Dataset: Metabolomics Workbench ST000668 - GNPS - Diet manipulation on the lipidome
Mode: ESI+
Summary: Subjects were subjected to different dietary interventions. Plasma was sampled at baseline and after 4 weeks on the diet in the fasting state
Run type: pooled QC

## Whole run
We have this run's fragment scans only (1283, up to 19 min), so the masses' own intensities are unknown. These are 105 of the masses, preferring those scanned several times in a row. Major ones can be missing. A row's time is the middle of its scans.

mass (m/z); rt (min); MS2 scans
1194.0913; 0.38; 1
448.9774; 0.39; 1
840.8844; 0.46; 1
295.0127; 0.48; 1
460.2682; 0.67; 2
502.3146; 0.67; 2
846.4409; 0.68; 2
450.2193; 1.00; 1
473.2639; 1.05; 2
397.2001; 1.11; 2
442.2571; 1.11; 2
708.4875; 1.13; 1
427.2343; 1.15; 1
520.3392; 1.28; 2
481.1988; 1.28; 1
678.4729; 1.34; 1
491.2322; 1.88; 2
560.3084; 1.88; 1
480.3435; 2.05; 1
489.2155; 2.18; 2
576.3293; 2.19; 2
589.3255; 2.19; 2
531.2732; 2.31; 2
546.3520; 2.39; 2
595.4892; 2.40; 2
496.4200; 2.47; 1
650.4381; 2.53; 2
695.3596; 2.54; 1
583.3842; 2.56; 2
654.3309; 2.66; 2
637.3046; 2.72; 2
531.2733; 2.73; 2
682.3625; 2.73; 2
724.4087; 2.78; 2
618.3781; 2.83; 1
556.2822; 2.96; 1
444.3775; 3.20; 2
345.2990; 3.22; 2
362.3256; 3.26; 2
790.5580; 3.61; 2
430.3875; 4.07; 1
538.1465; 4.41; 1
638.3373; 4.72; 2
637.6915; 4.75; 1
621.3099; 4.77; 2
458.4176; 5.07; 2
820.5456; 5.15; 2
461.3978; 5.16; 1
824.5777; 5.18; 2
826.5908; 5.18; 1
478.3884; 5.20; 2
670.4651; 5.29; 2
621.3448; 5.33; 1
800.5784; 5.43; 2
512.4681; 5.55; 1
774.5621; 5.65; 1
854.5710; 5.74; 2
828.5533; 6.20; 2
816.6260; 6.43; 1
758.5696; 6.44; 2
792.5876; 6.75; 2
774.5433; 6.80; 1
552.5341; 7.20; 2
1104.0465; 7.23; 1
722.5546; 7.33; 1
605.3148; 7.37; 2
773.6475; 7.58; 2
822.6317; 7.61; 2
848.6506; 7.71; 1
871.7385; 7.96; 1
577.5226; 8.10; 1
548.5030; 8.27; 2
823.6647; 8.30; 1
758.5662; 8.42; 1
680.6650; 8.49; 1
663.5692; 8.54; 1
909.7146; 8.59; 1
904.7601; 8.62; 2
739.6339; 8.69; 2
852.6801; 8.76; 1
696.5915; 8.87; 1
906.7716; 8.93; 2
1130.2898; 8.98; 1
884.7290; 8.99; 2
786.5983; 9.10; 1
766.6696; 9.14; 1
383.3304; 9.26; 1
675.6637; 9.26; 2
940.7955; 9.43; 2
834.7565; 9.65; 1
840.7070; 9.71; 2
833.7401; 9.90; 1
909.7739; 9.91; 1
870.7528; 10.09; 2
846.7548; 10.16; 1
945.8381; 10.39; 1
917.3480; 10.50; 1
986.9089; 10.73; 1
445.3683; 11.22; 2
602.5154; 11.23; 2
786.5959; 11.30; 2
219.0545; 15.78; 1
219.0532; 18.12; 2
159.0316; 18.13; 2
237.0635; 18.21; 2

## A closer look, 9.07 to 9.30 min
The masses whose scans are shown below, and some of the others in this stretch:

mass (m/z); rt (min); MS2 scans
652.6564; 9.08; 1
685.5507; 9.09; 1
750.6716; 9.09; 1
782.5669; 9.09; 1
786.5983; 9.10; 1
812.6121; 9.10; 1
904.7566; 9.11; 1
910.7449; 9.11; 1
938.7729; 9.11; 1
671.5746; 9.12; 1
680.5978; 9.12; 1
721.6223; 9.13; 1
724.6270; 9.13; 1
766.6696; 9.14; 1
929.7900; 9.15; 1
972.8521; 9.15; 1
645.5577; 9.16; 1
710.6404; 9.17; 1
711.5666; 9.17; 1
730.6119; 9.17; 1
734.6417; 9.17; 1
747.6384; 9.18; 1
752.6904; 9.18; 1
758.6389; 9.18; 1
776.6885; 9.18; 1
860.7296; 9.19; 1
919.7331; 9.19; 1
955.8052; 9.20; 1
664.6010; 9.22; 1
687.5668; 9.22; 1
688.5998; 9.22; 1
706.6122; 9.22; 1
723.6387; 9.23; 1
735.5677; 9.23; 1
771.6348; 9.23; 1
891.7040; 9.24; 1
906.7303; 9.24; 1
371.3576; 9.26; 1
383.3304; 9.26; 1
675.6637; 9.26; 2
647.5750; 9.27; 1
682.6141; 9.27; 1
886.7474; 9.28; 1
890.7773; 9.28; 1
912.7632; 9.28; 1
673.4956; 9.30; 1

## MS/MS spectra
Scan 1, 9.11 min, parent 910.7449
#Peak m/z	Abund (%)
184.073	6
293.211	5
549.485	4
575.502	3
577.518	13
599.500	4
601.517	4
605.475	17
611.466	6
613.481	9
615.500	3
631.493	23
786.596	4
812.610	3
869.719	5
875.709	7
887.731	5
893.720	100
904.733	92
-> Ion C57H100NO7+, likely [M+NH4]+ of C57H96O7; structure open. (p = 0.80). Likely class: Glycerolipids. This scan alone may not settle the call.
Annotated peaks: 293.211 = C18H29O3+ | 577.518 = C37H69O4+ | 599.500 = C39H67O4+ | 605.475 = C37H65O6+ | 611.466 = C39H63O5+ | 613.481 = C39H65O5+ | 631.493 = C39H67O6+ | 869.719 = C55H97O7+ loss of C2H3N | 875.709 = C57H95O6+ loss of H2O + NH3 | 893.720 = C57H97O7+ loss of NH3

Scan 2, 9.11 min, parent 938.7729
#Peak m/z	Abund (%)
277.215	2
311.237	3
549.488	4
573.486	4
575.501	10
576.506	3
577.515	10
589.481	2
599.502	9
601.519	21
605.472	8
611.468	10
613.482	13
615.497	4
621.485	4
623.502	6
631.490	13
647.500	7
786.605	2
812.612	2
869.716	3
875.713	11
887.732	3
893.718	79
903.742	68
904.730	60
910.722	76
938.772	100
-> Ion formula probably C59H102NO7+. The selected precursor is its M+2 isotope peak.

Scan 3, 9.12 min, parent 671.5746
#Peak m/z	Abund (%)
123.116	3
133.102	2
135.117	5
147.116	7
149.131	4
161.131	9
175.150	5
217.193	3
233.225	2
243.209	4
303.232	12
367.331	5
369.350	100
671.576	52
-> Tentatively the lipid CE 20:5 (C47H74O2, [M+H]+). (p = 0.54).
Annotated peaks: 135.117 = C10H15+ | 147.116 = C11H15+ | 303.232 = C20H31O2+ | 369.350 = C27H45+ | 671.576 = precursor

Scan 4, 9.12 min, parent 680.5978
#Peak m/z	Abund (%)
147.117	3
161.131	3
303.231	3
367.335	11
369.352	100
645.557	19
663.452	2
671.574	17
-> Ion C45H78NO3+, likely [M+NH4]+ of C45H74O3; structure open. (p = 0.96). Likely class: Steroids and steroid derivatives.
Annotated peaks: 367.335 = C27H43+ | 369.352 = C27H45+ | 645.557 = C45H73O2+ loss of H2O + NH3

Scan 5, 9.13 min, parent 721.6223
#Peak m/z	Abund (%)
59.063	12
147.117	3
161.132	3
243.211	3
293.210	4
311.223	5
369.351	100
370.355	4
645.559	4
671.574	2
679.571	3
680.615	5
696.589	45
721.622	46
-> The ion is C47H81N2O3+. This ion alone may not settle the call. (p = 0.93).
Annotated peaks: 369.351 = C27H45+ | 645.559 = C45H73O2+ loss of C2H8N2O | 721.622 = precursor

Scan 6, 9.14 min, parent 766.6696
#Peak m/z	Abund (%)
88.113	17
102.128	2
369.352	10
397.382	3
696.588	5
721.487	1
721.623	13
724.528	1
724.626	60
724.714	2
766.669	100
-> Neutral losses: C3H6 to 724.626. Small ions: 88.113 C5H14N+.

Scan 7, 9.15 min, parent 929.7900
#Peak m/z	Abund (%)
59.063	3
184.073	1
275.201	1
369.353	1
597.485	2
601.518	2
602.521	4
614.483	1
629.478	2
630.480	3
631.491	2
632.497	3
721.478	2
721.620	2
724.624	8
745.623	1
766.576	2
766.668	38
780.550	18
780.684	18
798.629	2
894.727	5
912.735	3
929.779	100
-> Ion formula probably C57H105N2O7+. This ion alone may not settle the call. (p = 0.56).
Annotated peaks: 629.478 = C39H65O6+ | 631.491 = C39H67O6+ | 724.624 = C47H82NO4+ | 766.668 = C50H88NO4+ loss of C7H17NO3 | 780.684 = C51H90NO4+ loss of C6H15NO3

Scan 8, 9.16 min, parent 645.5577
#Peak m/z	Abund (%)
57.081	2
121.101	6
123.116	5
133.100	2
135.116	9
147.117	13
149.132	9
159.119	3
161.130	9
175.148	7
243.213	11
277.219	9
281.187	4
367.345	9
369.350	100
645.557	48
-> Comes out with scan 4, and together they fit one molecule, C45H74O3, as [M+NH4]+ there and [M+H-H2O]+ here. From this scan alone: Tentatively the lipid CE 18:4 (C45H72O2, [M+H]+). (p = 0.58).
Annotated peaks: 121.101 = C9H13+ | 123.116 = C9H15+ | 135.116 = C10H15+ | 147.117 = C11H15+ | 149.132 = C11H17+ | 175.148 = C13H19+ | 369.350 = C27H45+ | 645.557 = precursor

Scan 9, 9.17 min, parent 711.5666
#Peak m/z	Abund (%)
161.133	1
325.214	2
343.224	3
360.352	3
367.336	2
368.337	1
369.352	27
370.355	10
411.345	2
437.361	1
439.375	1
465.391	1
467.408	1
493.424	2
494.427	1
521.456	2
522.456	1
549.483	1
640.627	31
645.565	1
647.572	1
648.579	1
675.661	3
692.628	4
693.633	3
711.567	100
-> Ion formula probably C47H76NaO3+.

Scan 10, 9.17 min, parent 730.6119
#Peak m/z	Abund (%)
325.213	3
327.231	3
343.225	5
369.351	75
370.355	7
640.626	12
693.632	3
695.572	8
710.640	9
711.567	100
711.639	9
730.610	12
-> The ion is C49H80NO3+. This scan alone may not settle the call. Some main peaks are unassigned, so the spectrum may be mixed.

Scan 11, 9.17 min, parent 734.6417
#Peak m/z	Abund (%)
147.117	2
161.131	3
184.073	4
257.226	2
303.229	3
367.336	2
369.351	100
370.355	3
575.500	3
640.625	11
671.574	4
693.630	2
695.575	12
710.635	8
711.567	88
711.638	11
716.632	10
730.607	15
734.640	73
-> Ion formula probably C49H84NO3+. This scan alone may not settle the call.

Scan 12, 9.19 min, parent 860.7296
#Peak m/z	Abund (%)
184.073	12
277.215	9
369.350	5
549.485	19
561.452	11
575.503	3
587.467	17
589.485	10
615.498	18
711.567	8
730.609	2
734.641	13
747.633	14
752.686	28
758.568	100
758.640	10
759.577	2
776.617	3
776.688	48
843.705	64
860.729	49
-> The ion is C53H98NO7+. (p = 0.94). Likely class: Glycerolipids. This scan alone may not settle the call.
Annotated peaks: 277.215 = C18H29O2+ | 369.350 = C27H45+ | 549.485 = C35H65O4+ | 561.452 = C35H61O5+ | 587.467 = C37H63O5+ | 589.485 = C37H65O5+ | 615.498 = C39H67O5+ | 734.641 = C46H86O6+• | 747.633 = C50H83O4+ | 752.686 = C50H90NO3+ loss of C3H8O4 | 758.640 = C51H84NO3+ | 776.688 = C52H90NO3+ | 843.705 = C53H95O7+ loss of NH3 | 860.729 = precursor

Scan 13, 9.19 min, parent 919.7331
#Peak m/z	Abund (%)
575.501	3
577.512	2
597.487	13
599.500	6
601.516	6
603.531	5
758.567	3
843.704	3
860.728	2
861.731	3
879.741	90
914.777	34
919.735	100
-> Ion formula probably C57H100NaO7+.

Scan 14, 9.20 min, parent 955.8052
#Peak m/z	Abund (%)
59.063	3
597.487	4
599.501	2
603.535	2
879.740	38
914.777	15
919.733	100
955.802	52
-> Ion formula probably C59H107N2O7+. This ion alone may not settle the call.

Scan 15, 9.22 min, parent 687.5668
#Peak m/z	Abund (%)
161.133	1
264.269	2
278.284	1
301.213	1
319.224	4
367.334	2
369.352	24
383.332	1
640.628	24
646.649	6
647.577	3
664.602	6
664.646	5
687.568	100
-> The ion is C45H76NaO3+. This ion alone may not settle the call.

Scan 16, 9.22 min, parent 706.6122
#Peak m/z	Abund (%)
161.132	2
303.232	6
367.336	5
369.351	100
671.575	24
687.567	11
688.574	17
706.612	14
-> [M+NH4]+ of CE 20:4;O, C47H76O3. (p = 0.97).
Annotated peaks: 303.232 = C20H31O2+ | 367.336 = C27H43+ | 369.351 = C27H45+ | 671.575 = C47H75O2+ loss of H2O + NH3 | 688.574 = C47H76O3+• | 706.612 = precursor

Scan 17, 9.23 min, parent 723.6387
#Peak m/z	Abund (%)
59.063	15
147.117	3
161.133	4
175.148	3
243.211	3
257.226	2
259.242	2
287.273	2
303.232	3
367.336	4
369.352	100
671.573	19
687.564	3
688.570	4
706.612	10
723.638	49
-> Ion formula probably C47H83N2O3+. This ion alone may not settle the call. (p = 0.84).
Annotated peaks: 369.352 = C27H45+ | 706.612 = C47H80NO3+ loss of NH3 | 723.638 = precursor

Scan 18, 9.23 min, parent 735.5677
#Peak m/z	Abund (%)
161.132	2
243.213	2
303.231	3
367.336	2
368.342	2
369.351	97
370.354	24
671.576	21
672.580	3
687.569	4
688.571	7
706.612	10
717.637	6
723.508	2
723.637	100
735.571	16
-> Ion formula probably C49H76NaO3+.

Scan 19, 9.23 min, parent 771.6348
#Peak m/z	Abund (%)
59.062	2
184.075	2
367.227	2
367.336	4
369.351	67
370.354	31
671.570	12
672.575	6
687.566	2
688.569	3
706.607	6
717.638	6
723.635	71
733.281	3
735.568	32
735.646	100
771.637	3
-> Ion formula probably C44H88N2O6P+. This scan alone may not settle the call.

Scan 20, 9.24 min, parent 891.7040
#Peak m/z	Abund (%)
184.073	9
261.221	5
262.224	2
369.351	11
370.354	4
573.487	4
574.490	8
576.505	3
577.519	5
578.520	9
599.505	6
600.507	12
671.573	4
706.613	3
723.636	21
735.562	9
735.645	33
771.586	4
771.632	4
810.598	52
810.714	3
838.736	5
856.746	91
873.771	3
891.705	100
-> The ion is C55H96NaO7+. This ion alone may not settle the call.

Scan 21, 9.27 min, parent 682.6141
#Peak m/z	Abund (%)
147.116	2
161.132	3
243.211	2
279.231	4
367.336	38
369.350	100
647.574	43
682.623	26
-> [M+NH4]+ of CE 18:2;O, C45H76O3. (p = 0.96).
Annotated peaks: 279.231 = C18H31O2+ | 367.336 = C27H43+ | 369.350 = C27H45+ | 647.574 = C45H75O2+ loss of H2O + NH3

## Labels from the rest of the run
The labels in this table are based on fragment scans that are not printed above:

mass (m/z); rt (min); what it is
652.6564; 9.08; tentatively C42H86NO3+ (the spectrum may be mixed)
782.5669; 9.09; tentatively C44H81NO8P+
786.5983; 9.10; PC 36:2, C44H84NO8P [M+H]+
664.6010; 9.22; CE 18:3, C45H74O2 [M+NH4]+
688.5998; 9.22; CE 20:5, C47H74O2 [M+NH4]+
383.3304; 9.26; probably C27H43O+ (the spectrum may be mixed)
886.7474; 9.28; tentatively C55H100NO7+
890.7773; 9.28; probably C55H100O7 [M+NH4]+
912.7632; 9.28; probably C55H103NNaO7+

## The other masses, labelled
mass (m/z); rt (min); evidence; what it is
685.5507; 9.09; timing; probably [M+Na]+ of the molecule that gives 680.5978 (C45H74O3)
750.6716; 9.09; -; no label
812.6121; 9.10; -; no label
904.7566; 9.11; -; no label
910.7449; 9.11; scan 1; probably C57H96O7 [M+NH4]+
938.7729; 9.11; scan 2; perhaps an isotope peak of C59H102NO7+
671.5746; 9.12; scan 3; tentatively CE 20:5, C47H74O2 [M+H]+
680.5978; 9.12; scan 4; probably C45H74O3 [M+NH4]+
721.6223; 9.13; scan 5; probably C47H81N2O3+
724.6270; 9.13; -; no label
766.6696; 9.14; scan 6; no label
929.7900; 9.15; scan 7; tentatively C57H105N2O7+
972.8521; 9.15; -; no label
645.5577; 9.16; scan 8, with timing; tentatively CE 18:4, C45H72O2 [M+H]+, though it may just be [M+H-H2O]+ of the molecule that gives 680.5978 (C45H74O3)
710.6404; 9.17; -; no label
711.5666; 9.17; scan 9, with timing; probably [M+Na]+ of the molecule that gives 706.6122 (CE 20:4;O)
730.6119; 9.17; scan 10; probably C49H80NO3+ (the spectrum may be mixed)
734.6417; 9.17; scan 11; tentatively C49H84NO3+
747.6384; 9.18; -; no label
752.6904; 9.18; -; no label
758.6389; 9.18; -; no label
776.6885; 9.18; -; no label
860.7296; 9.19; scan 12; probably C53H98NO7+
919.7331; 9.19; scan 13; tentatively C57H100NaO7+
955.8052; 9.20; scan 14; tentatively C59H107N2O7+
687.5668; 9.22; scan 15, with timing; probably [M+Na]+ of the molecule that gives 682.6141 (CE 18:2;O)
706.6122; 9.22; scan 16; CE 20:4;O, C47H76O3 [M+NH4]+
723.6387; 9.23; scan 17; tentatively C47H83N2O3+
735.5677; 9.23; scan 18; tentatively C49H76NaO3+
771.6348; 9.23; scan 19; tentatively C44H88N2O6P+
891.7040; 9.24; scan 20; probably C55H96NaO7+
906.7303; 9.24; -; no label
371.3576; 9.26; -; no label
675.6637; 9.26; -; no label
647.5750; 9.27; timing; probably [M+H-H2O]+ of the molecule that gives 682.6141 (CE 18:2;O)
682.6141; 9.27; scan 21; CE 18:2;O, C45H76O3 [M+NH4]+
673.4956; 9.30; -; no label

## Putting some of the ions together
- At 9.12 min, 2 masses probably come from one molecule, C45H74O3: 680.5978 [M+NH4]+ and 685.5507 [M+Na]+.
- At 9.22 min, 2 masses probably come from one molecule, CE 20:4;O (C47H76O3): 706.6122 [M+NH4]+ and 711.5666 [M+Na]+.
- At 9.27 min, 3 masses probably come from one molecule, CE 18:2;O (C45H76O3): 682.6141 [M+NH4]+, 687.5668 [M+Na]+ and 647.5750 [M+H-H2O]+.